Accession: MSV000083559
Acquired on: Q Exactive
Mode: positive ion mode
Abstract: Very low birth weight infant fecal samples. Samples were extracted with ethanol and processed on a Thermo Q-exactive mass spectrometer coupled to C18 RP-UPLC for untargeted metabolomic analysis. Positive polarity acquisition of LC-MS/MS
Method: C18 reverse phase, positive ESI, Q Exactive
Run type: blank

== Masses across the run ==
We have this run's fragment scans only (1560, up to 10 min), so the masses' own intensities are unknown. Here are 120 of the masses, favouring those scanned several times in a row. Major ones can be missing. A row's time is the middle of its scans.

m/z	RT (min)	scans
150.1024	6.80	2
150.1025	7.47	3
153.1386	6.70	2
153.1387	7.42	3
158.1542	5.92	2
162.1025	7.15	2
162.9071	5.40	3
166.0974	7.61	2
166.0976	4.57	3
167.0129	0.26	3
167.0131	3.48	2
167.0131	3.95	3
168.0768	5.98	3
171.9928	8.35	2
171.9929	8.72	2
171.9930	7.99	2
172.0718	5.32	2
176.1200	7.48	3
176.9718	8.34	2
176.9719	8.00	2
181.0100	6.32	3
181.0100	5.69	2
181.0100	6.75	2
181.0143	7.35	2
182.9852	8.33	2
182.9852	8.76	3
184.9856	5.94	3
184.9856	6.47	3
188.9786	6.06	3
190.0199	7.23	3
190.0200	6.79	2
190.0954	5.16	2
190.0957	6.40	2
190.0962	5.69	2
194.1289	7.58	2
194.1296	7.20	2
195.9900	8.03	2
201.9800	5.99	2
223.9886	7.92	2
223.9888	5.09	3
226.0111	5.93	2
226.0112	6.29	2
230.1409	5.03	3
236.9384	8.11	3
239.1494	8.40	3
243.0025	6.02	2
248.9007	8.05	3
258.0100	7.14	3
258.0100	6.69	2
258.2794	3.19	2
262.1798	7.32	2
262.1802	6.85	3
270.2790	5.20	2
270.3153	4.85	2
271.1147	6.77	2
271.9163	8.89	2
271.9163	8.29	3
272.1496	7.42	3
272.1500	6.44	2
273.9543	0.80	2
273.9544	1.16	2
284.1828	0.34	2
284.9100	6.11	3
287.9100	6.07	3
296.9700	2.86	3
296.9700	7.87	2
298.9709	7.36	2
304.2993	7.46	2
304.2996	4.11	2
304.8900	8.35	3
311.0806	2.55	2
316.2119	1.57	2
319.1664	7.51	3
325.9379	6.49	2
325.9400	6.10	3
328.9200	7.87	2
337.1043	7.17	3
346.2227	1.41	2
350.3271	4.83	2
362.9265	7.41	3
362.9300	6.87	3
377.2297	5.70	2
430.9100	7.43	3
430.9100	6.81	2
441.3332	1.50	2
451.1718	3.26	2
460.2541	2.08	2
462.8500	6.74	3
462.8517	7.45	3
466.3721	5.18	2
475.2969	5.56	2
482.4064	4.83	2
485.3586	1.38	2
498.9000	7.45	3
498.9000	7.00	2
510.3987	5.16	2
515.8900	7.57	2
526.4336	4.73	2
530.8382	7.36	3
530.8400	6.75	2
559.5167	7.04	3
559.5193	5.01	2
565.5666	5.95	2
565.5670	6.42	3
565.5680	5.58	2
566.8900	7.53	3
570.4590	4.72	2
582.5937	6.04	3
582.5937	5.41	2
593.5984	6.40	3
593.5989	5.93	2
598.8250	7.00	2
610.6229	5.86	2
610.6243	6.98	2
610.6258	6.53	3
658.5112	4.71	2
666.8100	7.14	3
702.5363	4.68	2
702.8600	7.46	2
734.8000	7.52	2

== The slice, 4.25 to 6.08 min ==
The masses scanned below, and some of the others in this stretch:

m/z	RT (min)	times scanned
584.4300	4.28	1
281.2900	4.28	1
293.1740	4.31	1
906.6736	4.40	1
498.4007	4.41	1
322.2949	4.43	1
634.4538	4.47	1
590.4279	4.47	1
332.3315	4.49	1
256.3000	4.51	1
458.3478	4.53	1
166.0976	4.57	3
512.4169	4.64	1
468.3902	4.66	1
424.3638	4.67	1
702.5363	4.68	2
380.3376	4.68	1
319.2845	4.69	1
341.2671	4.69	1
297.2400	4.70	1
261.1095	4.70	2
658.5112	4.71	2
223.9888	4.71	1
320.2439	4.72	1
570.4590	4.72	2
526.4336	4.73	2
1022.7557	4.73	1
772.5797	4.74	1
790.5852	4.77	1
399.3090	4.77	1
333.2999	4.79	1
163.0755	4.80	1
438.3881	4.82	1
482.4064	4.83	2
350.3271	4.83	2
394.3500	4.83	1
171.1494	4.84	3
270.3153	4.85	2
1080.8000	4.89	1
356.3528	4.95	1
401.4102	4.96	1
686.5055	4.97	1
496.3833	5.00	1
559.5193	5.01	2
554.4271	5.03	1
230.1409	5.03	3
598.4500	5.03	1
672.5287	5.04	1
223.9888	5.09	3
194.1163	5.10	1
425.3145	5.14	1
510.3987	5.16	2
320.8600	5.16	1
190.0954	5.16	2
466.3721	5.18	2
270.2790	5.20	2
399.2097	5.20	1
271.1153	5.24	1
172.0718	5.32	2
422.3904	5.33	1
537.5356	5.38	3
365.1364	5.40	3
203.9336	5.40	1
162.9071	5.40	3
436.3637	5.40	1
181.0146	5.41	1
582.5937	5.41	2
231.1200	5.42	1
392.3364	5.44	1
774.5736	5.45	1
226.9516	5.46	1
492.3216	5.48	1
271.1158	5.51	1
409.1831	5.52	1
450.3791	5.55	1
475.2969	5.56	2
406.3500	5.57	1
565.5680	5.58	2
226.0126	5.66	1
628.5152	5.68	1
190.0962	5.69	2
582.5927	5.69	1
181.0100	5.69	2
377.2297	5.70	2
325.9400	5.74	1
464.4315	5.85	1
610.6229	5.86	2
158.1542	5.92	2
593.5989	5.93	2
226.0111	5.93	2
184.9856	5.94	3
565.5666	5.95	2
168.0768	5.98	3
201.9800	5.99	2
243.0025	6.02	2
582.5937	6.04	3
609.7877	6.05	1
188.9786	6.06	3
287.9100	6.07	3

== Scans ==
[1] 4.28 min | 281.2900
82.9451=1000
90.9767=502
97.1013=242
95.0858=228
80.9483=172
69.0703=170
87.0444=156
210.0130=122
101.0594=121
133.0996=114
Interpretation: By mass alone: 69.0703 C5H9+.

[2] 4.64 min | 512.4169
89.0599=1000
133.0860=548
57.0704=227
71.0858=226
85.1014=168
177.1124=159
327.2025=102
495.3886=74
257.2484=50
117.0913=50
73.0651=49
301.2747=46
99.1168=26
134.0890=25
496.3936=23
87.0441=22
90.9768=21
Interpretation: Tentatively Dodecylheptaglycol, CCCCCCCCCCCCOCCOCCOCCOCCOCCOCCOCCO or a related isomer (C26H54O8, [M+NH4]+). Estimated probability 0.53. Class: Organooxygen compounds.
Fragment ions:
  495.3886: C26H55O8+ (loss of NH3)
  327.2025: C14H31O8+
  257.2484: C16H33O2+
  177.1124: C8H17O4+
  133.0860: C6H13O3+
  117.0913: C6H13O2+
  89.0599: C4H9O2+
  85.1014: C6H13+
  73.0651: C4H9O+
  71.0858: C5H11+
  57.0704: C4H9+

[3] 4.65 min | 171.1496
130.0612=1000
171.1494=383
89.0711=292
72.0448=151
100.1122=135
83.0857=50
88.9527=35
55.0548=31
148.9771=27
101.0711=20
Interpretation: Likely formula C9H18N2O ([M+H]+, ion C9H19N2O+). Much of the strong signal is not assigned to this ion.

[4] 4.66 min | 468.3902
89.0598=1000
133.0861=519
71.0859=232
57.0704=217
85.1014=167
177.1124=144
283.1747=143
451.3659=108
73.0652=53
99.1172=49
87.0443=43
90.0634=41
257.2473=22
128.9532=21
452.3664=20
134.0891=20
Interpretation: Tentatively Hexaethylene glycol monododecyl ether, CCCCCCCCCCCCOCCOCCOCCOCCOCCOCCO or a related isomer (C24H50O7, [M+NH4]+). Estimated probability 0.57. Class: Organooxygen compounds.
Fragment ions:
  451.3659: C24H51O7+ (loss of NH3)
  283.1747: C12H27O7+
  99.1172: C7H15+
  87.0443: C4H7O2+
  85.1014: C6H13+
  73.0652: C4H9O+
  71.0859: C5H11+
  57.0704: C4H9+

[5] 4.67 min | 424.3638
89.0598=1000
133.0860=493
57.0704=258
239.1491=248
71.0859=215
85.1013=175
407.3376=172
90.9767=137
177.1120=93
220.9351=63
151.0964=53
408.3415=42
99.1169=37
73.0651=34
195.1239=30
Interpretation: Tentatively Laureth-5, CCCCCCCCCCCCOCCOCCOCCOCCOCCO or a related isomer (C22H46O6, [M+NH4]+). Estimated probability 0.68. Class: Organooxygen compounds.
Fragment ions:
  407.3376: C22H47O6+ (loss of NH3)
  239.1491: C10H23O6+
  151.0964: C6H15O4+
  85.1013: C6H13+
  71.0859: C5H11+
  57.0704: C4H9+

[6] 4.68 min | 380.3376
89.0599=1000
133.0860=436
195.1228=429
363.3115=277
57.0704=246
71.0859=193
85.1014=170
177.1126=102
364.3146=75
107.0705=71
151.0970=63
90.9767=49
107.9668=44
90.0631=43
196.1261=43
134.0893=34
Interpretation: Tentatively 3,6,9,12-Tetraoxatetracosan-1-ol, CCCCCCCCCCCCOCCOCCOCCOCCO or a related isomer (C20H42O5, [M+NH4]+). Estimated probability 0.67. Class: Organooxygen compounds.
Fragment ions:
  363.3115: C20H43O5+ (loss of NH3)
  195.1228: C8H19O5+
  151.0970: C6H15O4+
  107.0705: C4H11O3+
  85.1014: C6H13+
  71.0859: C5H11+
  57.0704: C4H9+

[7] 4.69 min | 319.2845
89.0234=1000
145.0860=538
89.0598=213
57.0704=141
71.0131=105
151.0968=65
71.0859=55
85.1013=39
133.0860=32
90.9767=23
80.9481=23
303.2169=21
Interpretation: Tentatively Triethylene Glycol Monododecyl Ether, CCCCCCCCCCCCOCCOCCOCCO or a related isomer (C18H38O4, [M+H]+). Estimated probability 0.61.
Fragment ions:
  151.0968: C6H15O4+
  145.0860: C7H13O3+
  89.0234: C3H5O3+
  71.0859: C5H11+
  71.0131: C3H3O2+
  57.0704: C4H9+

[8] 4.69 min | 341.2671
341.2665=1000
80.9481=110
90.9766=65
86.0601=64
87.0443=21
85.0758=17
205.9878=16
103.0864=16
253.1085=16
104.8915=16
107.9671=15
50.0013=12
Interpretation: Appears at about the same time as scan 7, and together they fit one molecule, C18H38O4, as [M+H]+ there and [M+Na]+ here. Going by this scan only: Ion formula probably C20H37O4+. This scan alone may not settle the call.

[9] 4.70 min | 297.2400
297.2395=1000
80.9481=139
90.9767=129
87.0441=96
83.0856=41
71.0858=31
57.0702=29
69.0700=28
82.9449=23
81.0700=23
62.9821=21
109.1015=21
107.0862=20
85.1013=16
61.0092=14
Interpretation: Composition C16H34NaO3+; not identified further. Another ion of the same compound would help confirm this.

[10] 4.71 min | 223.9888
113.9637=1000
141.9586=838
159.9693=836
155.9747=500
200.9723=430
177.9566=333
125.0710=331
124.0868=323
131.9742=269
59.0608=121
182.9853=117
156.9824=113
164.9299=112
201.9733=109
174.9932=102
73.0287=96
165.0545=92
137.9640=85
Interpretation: Reads as inorganic or metal-containing ion. Estimated probability 0.80.

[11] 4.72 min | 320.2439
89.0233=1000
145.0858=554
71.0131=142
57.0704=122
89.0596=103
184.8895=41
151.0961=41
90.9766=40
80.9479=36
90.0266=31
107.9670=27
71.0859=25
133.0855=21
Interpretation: Tentatively dibutyl 2-butoxybutanedioate, CCCCOC(=O)CC(OCCCC)C(=O)OCCCC (C16H30O5, [M+NH4]+). Estimated probability 0.53.
Fragment ions:
  151.0961: C6H15O4+
  145.0858: C7H13O3+
  89.0596: C4H9O2+
  89.0233: C3H5O3+
  71.0131: C3H3O2+
  57.0704: C4H9+
Candidates for C16H30O5 [M+NH4]+, with the chance of each:
  dibutyl 2-butoxybutanedioate, CCCCOC(=O)CC(OCCCC)C(=O)OCCCC (0.53)
  bis(2-methylpropyl) 2-(2-methylpropoxy)butanedioate, CC(C)COC(=O)CC(OCC(C)C)C(=O)OCC(C)C (0.15)
  bis(2-methylpropyl) 2-butoxybutanedioate, CCCCOC(CC(=O)OCC(C)C)C(=O)OCC(C)C (0.04)
  something else (0.28)

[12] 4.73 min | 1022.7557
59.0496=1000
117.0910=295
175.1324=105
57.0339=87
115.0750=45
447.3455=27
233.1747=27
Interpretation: Tentatively CC(O)COC(C)COC(C)COC(C)COC(C)COC(C)COC(C)COC(C)COC(C)COC(C)COC(C)COC(C)COC(C)COC(C)COC(C)COC(C)COC(C)CO (C51H104O18, [M+NH4]+). Estimated probability 0.68.
Fragment ions:
  175.1324: C9H19O3+
  117.0910: C6H13O2+
  115.0750: C6H11O2+
  59.0496: C3H7O+
  57.0339: C3H5O+
Candidates for C51H104O18 [M+NH4]+, with the chance of each:
  CC(O)COC(C)COC(C)COC(C)COC(C)COC(C)COC(C)COC(C)COC(C)COC(C)COC(C)COC(C)COC(C)COC(C)COC(C)COC(C)COC(C)CO (0.68)
  something else (0.32)

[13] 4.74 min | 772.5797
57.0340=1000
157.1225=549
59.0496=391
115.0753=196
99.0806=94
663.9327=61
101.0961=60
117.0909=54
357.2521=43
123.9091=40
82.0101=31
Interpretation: Likely formula C39H78O13 ([M+NH4]+, ion C39H82NO13+). Estimated probability 0.82.
Fragment ions:
  157.1225: C9H17O2+
  117.0909: C6H13O2+
  115.0753: C6H11O2+
  101.0961: C6H13O+
  99.0806: C6H11O+
  59.0496: C3H7O+
  57.0340: C3H5O+
Candidates for C39H78O13 [M+NH4]+, with the chance of each:
  C=CCOCC(C)OCC(C)OCC(C)OCC(C)OCC(C)OCC(C)OCC(C)OCC(C)OCC(C)OCC(C)OCC(C)OCC(C)O (in silico) (0.13)
  C=CCOC(C)COC(C)COC(C)COC(C)COC(C)COC(C)COC(C)COC(C)COC(C)COC(C)COC(C)COC(C)CO (in silico) (0.06)
  something else (0.81)

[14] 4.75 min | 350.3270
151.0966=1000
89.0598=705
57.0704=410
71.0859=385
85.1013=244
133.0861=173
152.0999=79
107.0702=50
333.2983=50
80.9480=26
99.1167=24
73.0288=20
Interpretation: Tentatively 2-[2-(2-tridecoxyethoxy)ethoxy]ethanol, CCCCCCCCCCCCCOCCOCCOCCO or a related isomer (C19H40O4, [M+NH4]+). Estimated probability 0.59. Class: Organooxygen compounds.
Fragment ions:
  333.2983: C19H41O4+ (loss of NH3)
  151.0966: C6H15O4+
  107.0702: C4H11O3+
  85.1013: C6H13+
  71.0859: C5H11+
  57.0704: C4H9+

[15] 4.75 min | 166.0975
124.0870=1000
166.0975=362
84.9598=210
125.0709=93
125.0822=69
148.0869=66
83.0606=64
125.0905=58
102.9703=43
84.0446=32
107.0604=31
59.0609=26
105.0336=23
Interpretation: Likely formula C8H11N3O ([M+H]+, ion C8H12N3O+). Estimated probability 0.87.
Fragment ions:
  166.0975: precursor
  148.0869: C8H10N3+ (loss of H2O)
  125.0709: C6H9N2O+ (loss of C2H3N)
  124.0870: C6H10N3+ (loss of C2H2O)
  83.0606: C4H7N2+ (loss of C4H5NO)
Candidates for C8H11N3O [M+H]+, with the chance of each:
  N-(2,4-diaminophenyl)acetamide, CC(=O)Nc1ccc(N)cc1N (0.08)
  CC(=O)Nc1cnc(C)nc1C (in silico) (0.05)
  N-(2,5-dimethylpyrimidin-4-yl)acetamide, CC(=O)Nc1nc(C)ncc1C (in silico) (0.03)
  something else (0.84)

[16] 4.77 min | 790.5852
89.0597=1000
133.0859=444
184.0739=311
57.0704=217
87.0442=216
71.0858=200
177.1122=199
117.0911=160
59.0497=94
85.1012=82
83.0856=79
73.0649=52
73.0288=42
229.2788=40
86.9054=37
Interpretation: By mass alone: 89.0597 C4H9O2+, 87.0442 C4H7O2+, 85.1012 C6H13+, 83.0856 C6H11+, 71.0858 C5H11+, 59.0497 C3H7O+, 57.0704 C4H9+. Possible markers: 89.0597 (polyethylene glycol unit).

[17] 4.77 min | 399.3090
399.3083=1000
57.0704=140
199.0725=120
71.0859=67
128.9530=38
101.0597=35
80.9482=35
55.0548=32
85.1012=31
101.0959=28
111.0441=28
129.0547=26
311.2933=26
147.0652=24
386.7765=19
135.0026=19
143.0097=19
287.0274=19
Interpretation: Tentatively 2-[2-[2-(2-tridecoxyethoxy)ethoxy]ethoxy]ethanol, CCCCCCCCCCCCCOCCOCCOCCOCCO or a related isomer (C21H44O5, [M+Na]+). Estimated probability 0.53. Class: Organooxygen compounds. Another ion of the same compound would help confirm this.
Fragment ions:
  399.3083: precursor
  311.2933: C20H39O2+
  147.0652: C6H11O4+
  129.0547: C6H9O3+
  111.0441: C6H7O2+
  101.0959: C6H13O+
  101.0597: C5H9O2+
  85.1012: C6H13+
  71.0859: C5H11+
  57.0704: C4H9+
  55.0548: C4H7+

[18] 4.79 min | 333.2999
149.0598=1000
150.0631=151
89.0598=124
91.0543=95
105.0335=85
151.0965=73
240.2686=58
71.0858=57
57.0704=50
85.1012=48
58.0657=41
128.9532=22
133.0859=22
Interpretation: Appears at about the same time as scan 14, and the two masses fit one molecule, C19H40O4, as [M+NH4]+ there and [M+H]+ here. So this ion is probably C19H41O4+.

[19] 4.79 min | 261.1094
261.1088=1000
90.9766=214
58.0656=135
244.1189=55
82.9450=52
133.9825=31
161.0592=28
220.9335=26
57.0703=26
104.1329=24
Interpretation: Ion formula probably C13H18NaO4+. Another ion of the same compound would help confirm this.

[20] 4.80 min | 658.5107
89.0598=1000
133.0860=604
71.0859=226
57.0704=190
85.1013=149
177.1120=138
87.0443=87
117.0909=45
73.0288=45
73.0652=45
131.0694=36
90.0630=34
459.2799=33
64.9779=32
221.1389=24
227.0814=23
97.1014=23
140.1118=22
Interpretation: Tentatively C13-Alcohol-10-ethoxylate, CCCCCCCCCCCCCOCCOCCOCCOCCOCCOCCOCCOCCOCCOCCO or a related isomer (C33H68O11, [M+NH4]+). Estimated probability 0.52. Class: Organooxygen compounds.
Fragment ions:
  177.1120: C8H17O4+
  133.0860: C6H13O3+
  117.0909: C6H13O2+
  89.0598: C4H9O2+
  87.0443: C4H7O2+
  85.1013: C6H13+
  73.0652: C4H9O+
  73.0288: C3H5O2+
  71.0859: C5H11+
  57.0704: C4H9+
Candidates for C33H68O11 [M+NH4]+, with the chance of each:
  C13-Alcohol-10-ethoxylate, CCCCCCCCCCCCCOCCOCCOCCOCCOCCOCCOCCOCCOCCOCCO (0.38)
  CC(C)CCCCCCCCCCOCCOCCOCCOCCOCCOCCOCCOCCOCCOCCO (0.04)
  something else (0.58)

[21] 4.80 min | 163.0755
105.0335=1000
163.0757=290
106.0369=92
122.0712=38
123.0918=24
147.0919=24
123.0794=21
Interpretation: Composition C10H11O2+; not identified further. This scan alone may not settle the call. Estimated probability 0.95.
Fragment ions:
  163.0757: precursor
  105.0335: C7H5O+ (loss of C3H6O)
Candidates for C10H10O2 [M+H]+, with the chance of each:
  Benzoylacetone, CC(=O)CC(=O)c1ccccc1 (0.37)
  Allyl benzoate, C=CCOC(=O)c1ccccc1 (0.09)
  something else (0.54)

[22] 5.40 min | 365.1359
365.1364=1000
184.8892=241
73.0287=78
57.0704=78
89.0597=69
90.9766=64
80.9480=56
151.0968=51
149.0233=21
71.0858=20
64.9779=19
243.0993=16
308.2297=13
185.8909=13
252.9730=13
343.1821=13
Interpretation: Ion formula probably C20H22NaO5+. Another ion of the same compound would help confirm this.

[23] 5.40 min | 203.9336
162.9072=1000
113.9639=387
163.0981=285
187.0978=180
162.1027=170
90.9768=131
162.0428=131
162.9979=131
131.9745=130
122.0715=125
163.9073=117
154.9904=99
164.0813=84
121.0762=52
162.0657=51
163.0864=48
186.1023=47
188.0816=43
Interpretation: Reads as inorganic or metal-containing ion. This scan alone may not settle the call. Estimated probability 0.77.

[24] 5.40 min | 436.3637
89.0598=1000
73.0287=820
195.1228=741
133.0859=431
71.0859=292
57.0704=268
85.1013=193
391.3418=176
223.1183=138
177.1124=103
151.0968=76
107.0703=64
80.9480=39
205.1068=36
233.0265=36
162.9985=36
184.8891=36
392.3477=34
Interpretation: Likely formula C23H46O6 ([M+NH4]+, ion C23H50NO6+). Estimated probability 0.90. Class: Carboxylic acids and derivatives.
Fragment ions:
  391.3418: C22H47O5+ (loss of CH3NO)
  223.1183: C9H19O6+
  195.1228: C8H19O5+
  151.0968: C6H15O4+
  107.0703: C4H11O3+
  85.1013: C6H13+
  73.0287: C3H5O2+
  71.0859: C5H11+
  57.0704: C4H9+
Candidates for C23H46O6 [M+NH4]+, with the chance of each:
  CCCCCCCCCCCCCCOCCOCCOCCOCCOC=O (in silico) (0.21)
  something else (0.79)

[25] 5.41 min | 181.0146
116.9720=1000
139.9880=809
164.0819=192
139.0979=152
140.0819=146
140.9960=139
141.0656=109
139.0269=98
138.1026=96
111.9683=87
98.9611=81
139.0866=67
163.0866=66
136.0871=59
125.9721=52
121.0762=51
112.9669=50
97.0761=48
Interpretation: Likely nickel adduct ion: NiC6H9N3+. Estimated probability 0.54.

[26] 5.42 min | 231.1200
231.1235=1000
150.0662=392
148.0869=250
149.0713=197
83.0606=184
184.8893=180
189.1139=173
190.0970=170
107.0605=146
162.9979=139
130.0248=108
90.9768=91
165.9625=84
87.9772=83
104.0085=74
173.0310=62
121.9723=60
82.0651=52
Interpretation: By mass alone: 107.0605 C6H7N2+, 83.0606 C4H7N2+, 82.0651 C5H8N+.

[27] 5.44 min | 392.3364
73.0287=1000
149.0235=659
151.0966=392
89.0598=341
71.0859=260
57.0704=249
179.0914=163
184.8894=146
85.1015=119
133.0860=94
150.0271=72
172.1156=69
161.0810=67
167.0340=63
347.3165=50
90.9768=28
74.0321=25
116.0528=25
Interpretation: Likely formula C21H42O5 ([M+NH4]+, ion C21H46NO5+). Estimated probability 0.78.
Fragment ions:
  347.3165: C20H43O4+ (loss of CH3NO)
  179.0914: C7H15O5+
  161.0810: C7H13O4+
  151.0966: C6H15O4+
  85.1015: C6H13+
  73.0287: C3H5O2+
  71.0859: C5H11+
  57.0704: C4H9+
Candidates for C21H42O5 [M+NH4]+, with the chance of each:
  CCCCCCCCCCCCCCOCCOCCOCCOC=O (in silico) (0.19)
  something else (0.81)

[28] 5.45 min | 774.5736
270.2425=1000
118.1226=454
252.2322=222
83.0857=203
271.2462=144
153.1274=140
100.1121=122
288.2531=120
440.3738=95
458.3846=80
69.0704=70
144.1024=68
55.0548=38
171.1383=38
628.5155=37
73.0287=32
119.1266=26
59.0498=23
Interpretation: Tentatively Rhizoleucinoside, CCCCCCCC(CC(=O)NC(CO)CC(C)C)OC(=O)CC(CCCCCCC)OC(=O)CC(CCCCCCC)OC1OC(C)C(O)C(O)C1O or a related isomer (C42H79NO11, [M+H]+). Estimated probability 0.52. Class: Fatty Acyls.
Fragment ions:
  458.3846: C26H52NO5+
  440.3738: C26H50NO4+
  288.2531: C16H34NO3+
  270.2425: C16H32NO2+
  252.2322: C16H30NO+
  153.1274: C10H17O+
  144.1024: C7H14NO2+
  118.1226: C6H16NO+
  100.1121: C6H14N+
  83.0857: C6H11+
  69.0704: C5H9+

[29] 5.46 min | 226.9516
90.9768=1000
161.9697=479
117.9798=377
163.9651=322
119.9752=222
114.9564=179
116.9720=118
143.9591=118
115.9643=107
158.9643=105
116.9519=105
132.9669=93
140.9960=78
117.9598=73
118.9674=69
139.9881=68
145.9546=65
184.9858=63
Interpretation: Reads as salt cluster ion. Estimated probability 0.80.

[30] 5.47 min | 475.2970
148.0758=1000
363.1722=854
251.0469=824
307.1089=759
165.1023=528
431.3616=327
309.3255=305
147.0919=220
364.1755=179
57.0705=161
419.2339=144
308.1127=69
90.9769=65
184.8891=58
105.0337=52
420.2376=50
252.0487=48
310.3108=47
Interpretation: Composition C28H44O4P+; not identified further. Estimated probability 0.97. Class: Organic phosphoric acids and derivatives. This scan alone may not settle the call.
Fragment ions:
  419.2339: C24H36O4P+ (loss of C4H8)
  363.1722: C20H28O4P+
  307.1089: C16H20O4P+
  251.0469: C12H12O4P+
  105.0337: C7H5O+
  57.0705: C4H9+

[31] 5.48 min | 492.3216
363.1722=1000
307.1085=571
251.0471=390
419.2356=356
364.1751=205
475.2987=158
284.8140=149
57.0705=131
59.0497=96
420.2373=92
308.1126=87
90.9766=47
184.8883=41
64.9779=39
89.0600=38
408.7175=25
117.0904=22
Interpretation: Tentatively bis(2,4-ditert-butylphenyl) hydrogen phosphate, CC(C)(C)c1ccc(OP(=O)(O)Oc2ccc(C(C)(C)C)cc2C(C)(C)C)c(C(C)(C)C)c1 (C28H43O4P, [M+NH4]+). Estimated probability 0.64. Class: Organic phosphoric acids and derivatives.
Fragment ions:
  475.2987: C28H44O4P+ (loss of NH3)
  419.2356: C24H36O4P+ (loss of C4H11N)
  363.1722: C20H28O4P+
  307.1085: C16H20O4P+
  251.0471: C12H12O4P+
  59.0497: C3H7O+
  57.0705: C4H9+
Candidates for C28H43O4P [M+NH4]+, with the chance of each:
  bis(2,4-ditert-butylphenyl) hydrogen phosphate, CC(C)(C)c1ccc(OP(=O)(O)Oc2ccc(C(C)(C)C)cc2C(C)(C)C)c(C(C)(C)C)c1 (0.64)
  bis(2,6-ditert-butylphenyl) hydrogen phosphate, CC(C)(C)c1cccc(C(C)(C)C)c1OP(=O)(O)Oc1c(C(C)(C)C)cccc1C(C)(C)C (0.04)
  bis(3,5-ditert-butylphenyl) hydrogen phosphate, CC(C)(C)c1cc(OP(=O)(O)Oc2cc(C(C)(C)C)cc(C(C)(C)C)c2)cc(C(C)(C)C)c1 (0.03)
  something else (0.29)

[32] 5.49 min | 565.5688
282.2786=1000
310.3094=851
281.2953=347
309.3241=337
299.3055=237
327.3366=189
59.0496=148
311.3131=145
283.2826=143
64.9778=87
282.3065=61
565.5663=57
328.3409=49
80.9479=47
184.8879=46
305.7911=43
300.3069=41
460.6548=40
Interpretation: [M+H]+ of C36H72N2O2; probably N-[2-(hexadecanoylamino)ethyl]octadecanamide, CCCCCCCCCCCCCCCCCC(=O)NCCNC(=O)CCCCCCCCCCCCCCC or a near isomer. Estimated probability 0.73. Class: Fatty Acyls.
Fragment ions:
  565.5663: precursor
  327.3366: C20H43N2O+
  310.3094: C20H40NO+
  299.3055: C18H39N2O+
  282.2786: C18H36NO+
  281.2953: C18H37N2+
  59.0496: C3H7O+

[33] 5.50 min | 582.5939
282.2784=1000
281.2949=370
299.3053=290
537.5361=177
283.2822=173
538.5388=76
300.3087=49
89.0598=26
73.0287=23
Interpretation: Ion formula probably C36H76N3O2+. Estimated probability 0.58.
Fragment ions:
  537.5361: C34H69N2O2+ (loss of C2H7N)
  299.3053: C18H39N2O+
  282.2784: C18H36NO+
  281.2949: C18H37N2+
Candidates for C36H72N2O2 [M+NH4]+, with the chance of each:
  N-[2-(hexadecanoylamino)ethyl]octadecanamide, CCCCCCCCCCCCCCCCCC(=O)NCCNC(=O)CCCCCCCCCCCCCCC (0.16)
  something else (0.84)

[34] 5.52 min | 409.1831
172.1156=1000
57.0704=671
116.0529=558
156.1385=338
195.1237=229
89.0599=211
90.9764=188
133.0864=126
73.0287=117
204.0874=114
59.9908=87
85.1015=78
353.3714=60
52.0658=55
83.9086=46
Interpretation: Ion formula probably C16H34KO9+. Another ion of the same compound would help confirm this. Much of the strong signal is not assigned to this ion.

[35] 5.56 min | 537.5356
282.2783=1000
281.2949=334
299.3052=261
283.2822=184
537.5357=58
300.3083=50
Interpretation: Tentatively N-[2-(hexadecanoylamino)ethyl]hexadecanamide, CCCCCCCCCCCCCCCC(=O)NCCNC(=O)CCCCCCCCCCCCCCC or a related isomer (C34H68N2O2, [M+H]+). Estimated probability 0.68. Class: Fatty Acyls.
Fragment ions:
  537.5357: precursor
  299.3052: C18H39N2O+
  282.2783: C18H36NO+
  281.2949: C18H37N2+

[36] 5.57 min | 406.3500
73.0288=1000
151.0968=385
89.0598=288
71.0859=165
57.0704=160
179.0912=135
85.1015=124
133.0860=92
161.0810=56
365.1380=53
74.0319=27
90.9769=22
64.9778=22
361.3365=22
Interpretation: Likely formula C22H44O5 ([M+NH4]+, ion C22H48NO5+). This scan alone may not settle the call. Estimated probability 0.73.
Fragment ions:
  179.0912: C7H15O5+
  161.0810: C7H13O4+
  151.0968: C6H15O4+
  85.1015: C6H13+
  73.0288: C3H5O2+
  71.0859: C5H11+
  57.0704: C4H9+
Candidates for C22H44O5 [M+NH4]+, with the chance of each:
  CCCCCCCCCCCCCCCOCCOCCOCCOC=O (in silico) (0.12)
  something else (0.88)

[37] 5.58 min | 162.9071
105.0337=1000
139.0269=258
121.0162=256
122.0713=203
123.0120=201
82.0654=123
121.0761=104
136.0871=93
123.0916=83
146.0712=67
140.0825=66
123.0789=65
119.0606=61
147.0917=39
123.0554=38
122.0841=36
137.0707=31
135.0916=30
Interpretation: No confident match or formula.

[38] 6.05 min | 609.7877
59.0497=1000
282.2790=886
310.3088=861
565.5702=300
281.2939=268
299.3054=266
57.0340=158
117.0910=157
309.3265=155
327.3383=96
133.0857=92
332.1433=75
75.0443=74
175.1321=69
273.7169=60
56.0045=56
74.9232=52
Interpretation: By mass alone: 75.0443 C3H7O2+, 59.0497 C3H7O+, 57.0340 C3H5O+.

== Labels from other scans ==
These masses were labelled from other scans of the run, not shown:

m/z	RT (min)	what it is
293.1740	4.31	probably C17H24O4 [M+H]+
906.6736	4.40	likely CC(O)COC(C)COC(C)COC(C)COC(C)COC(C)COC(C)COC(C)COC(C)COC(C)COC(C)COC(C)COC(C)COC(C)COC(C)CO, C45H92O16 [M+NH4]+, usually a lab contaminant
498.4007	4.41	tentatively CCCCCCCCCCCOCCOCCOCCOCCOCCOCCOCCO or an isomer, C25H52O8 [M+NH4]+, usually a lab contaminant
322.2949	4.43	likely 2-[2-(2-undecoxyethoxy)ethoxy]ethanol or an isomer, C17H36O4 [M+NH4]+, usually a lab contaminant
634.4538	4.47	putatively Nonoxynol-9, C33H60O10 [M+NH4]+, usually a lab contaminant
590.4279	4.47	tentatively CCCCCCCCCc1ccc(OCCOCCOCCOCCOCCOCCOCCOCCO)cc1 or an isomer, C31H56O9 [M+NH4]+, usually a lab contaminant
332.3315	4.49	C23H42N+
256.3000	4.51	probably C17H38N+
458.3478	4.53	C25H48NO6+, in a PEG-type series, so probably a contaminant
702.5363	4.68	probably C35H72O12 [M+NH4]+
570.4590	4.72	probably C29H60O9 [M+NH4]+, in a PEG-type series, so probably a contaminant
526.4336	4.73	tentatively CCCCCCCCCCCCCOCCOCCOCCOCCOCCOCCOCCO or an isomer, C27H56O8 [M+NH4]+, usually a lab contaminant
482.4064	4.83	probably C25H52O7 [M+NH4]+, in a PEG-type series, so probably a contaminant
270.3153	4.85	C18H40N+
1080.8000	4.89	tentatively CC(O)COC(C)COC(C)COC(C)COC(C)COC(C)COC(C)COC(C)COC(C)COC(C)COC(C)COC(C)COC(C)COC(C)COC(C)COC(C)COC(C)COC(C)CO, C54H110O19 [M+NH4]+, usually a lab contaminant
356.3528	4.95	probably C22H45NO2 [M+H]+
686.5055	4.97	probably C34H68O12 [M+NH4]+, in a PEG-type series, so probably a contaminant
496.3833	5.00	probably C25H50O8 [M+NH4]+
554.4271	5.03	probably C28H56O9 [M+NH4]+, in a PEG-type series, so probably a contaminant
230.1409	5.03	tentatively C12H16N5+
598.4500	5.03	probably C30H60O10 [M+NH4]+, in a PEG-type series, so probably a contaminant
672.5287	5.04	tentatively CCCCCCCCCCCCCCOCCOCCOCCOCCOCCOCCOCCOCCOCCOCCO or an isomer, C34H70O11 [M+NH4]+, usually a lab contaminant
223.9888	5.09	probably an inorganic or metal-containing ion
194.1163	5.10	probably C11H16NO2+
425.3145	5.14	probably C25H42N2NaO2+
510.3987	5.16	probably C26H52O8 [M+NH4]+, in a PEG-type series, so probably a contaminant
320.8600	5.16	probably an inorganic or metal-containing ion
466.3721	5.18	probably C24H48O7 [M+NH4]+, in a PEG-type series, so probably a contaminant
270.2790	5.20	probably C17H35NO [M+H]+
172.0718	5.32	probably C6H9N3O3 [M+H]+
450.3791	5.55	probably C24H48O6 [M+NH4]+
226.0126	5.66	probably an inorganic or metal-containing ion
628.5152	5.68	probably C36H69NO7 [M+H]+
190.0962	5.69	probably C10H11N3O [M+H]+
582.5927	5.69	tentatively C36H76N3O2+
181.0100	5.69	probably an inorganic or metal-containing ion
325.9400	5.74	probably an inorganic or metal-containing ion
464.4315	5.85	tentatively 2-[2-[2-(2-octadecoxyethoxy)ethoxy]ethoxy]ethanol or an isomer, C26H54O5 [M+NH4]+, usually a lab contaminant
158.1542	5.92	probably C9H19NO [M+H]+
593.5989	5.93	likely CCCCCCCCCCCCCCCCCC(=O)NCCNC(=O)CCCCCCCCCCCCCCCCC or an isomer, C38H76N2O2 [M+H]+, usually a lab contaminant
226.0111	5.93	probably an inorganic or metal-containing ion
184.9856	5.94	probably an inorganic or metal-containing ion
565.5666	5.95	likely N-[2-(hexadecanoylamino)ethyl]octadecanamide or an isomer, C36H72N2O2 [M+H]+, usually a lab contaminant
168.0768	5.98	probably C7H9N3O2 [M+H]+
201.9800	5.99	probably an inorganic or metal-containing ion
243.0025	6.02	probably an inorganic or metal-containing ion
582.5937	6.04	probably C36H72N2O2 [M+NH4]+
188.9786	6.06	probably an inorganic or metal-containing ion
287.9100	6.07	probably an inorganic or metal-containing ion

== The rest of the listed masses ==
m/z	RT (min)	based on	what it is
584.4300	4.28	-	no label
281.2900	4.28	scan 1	no label
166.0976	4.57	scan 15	probably C8H11N3O [M+H]+
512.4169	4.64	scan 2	tentatively Dodecylheptaglycol or an isomer, C26H54O8 [M+NH4]+, usually a lab contaminant
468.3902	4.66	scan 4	tentatively Hexaethylene glycol monododecyl ether or an isomer, C24H50O7 [M+NH4]+, usually a lab contaminant
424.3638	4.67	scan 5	tentatively Laureth-5 or an isomer, C22H46O6 [M+NH4]+, usually a lab contaminant
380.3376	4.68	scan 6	tentatively 3,6,9,12-Tetraoxatetracosan-1-ol or an isomer, C20H42O5 [M+NH4]+, usually a lab contaminant
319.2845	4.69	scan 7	tentatively Triethylene Glycol Monododecyl Ether or an isomer, C18H38O4 [M+H]+, usually a lab contaminant
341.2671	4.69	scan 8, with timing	tentatively C20H37O4+, though it may just be [M+Na]+ of the molecule that gives 319.2845 (tentatively Triethylene Glycol Monododecyl Ether or an isomer), usually a lab contaminant
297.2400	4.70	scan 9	probably C16H34NaO3+
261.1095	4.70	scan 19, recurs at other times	tentatively C13H18NaO4+ (perhaps background, or a peak's tail)
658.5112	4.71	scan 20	tentatively C13-Alcohol-10-ethoxylate or an isomer, C33H68O11 [M+NH4]+, usually a lab contaminant
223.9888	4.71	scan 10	probably an inorganic or metal-containing ion
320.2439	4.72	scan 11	tentatively dibutyl 2-butoxybutanedioate, C16H30O5 [M+NH4]+, usually a lab contaminant
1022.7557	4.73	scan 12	tentatively CC(O)COC(C)COC(C)COC(C)COC(C)COC(C)COC(C)COC(C)COC(C)COC(C)COC(C)COC(C)COC(C)COC(C)COC(C)COC(C)COC(C)CO, C51H104O18 [M+NH4]+, usually a lab contaminant
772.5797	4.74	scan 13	probably C39H78O13 [M+NH4]+
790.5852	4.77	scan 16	no label
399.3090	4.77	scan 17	tentatively 2-[2-[2-(2-tridecoxyethoxy)ethoxy]ethoxy]ethanol or an isomer, C21H44O5 [M+Na]+, usually a lab contaminant
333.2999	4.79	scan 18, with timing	probably [M+H]+ of the molecule that gives 350.3271 (tentatively 2-[2-(2-tridecoxyethoxy)ethoxy]ethanol or an isomer), usually a lab contaminant
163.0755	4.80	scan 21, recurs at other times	probably C10H11O2+ (perhaps background, or a peak's tail)
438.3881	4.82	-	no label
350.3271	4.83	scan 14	tentatively 2-[2-(2-tridecoxyethoxy)ethoxy]ethanol or an isomer, C19H40O4 [M+NH4]+, usually a lab contaminant
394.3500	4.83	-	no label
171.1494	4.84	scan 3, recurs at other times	probably C9H18N2O [M+H]+ (the spectrum may be mixed) (perhaps background, or a peak's tail)
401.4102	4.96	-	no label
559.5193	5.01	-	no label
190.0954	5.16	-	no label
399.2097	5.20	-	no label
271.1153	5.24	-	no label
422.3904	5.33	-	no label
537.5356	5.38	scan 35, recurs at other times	tentatively N-[2-(hexadecanoylamino)ethyl]hexadecanamide or an isomer, C34H68N2O2 [M+H]+, usually a lab contaminant (perhaps background, or a peak's tail)
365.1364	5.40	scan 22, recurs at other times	tentatively C20H22NaO5+ (perhaps background, or a peak's tail)
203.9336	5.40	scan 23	probably an inorganic or metal-containing ion
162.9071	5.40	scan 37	no label
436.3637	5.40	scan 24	probably C23H46O6 [M+NH4]+, in a PEG-type series, so probably a contaminant
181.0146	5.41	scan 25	probably a nickel adduct ion
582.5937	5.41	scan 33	tentatively C36H76N3O2+
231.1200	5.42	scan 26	no label
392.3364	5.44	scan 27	probably C21H42O5 [M+NH4]+, in a PEG-type series, so probably a contaminant
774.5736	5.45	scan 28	tentatively Rhizoleucinoside or an isomer, C42H79NO11 [M+H]+
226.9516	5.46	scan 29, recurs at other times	probably a salt cluster ion (perhaps background, or a peak's tail)
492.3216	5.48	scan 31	tentatively bis(2,4-ditert-butylphenyl) hydrogen phosphate, C28H43O4P [M+NH4]+, usually a lab contaminant
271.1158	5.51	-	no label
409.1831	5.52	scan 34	tentatively C16H34KO9+ (the spectrum may be mixed)
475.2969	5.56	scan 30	probably C28H44O4P+
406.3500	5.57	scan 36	probably C22H44O5 [M+NH4]+
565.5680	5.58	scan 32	likely N-[2-(hexadecanoylamino)ethyl]octadecanamide or an isomer, C36H72N2O2 [M+H]+, usually a lab contaminant
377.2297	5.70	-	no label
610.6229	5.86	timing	probably [M+NH4]+ of the molecule that gives 593.5989 (C38H76N2O2), usually a lab contaminant
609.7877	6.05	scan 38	no label

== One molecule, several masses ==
- At 4.83 min, 2 masses probably come from one molecule, tentatively 2-[2-(2-tridecoxyethoxy)ethoxy]ethanol or an isomer (C19H40O4), usually a lab contaminant: 350.3271 [M+NH4]+ and 333.2999 [M+H]+.
- At 5.93 min, 2 masses probably come from one molecule, likely CCCCCCCCCCCCCCCCCC(=O)NCCNC(=O)CCCCCCCCCCCCCCCCC or an isomer (C38H76N2O2), usually a lab contaminant: 593.5989 [M+H]+ and 610.6229 [M+NH4]+.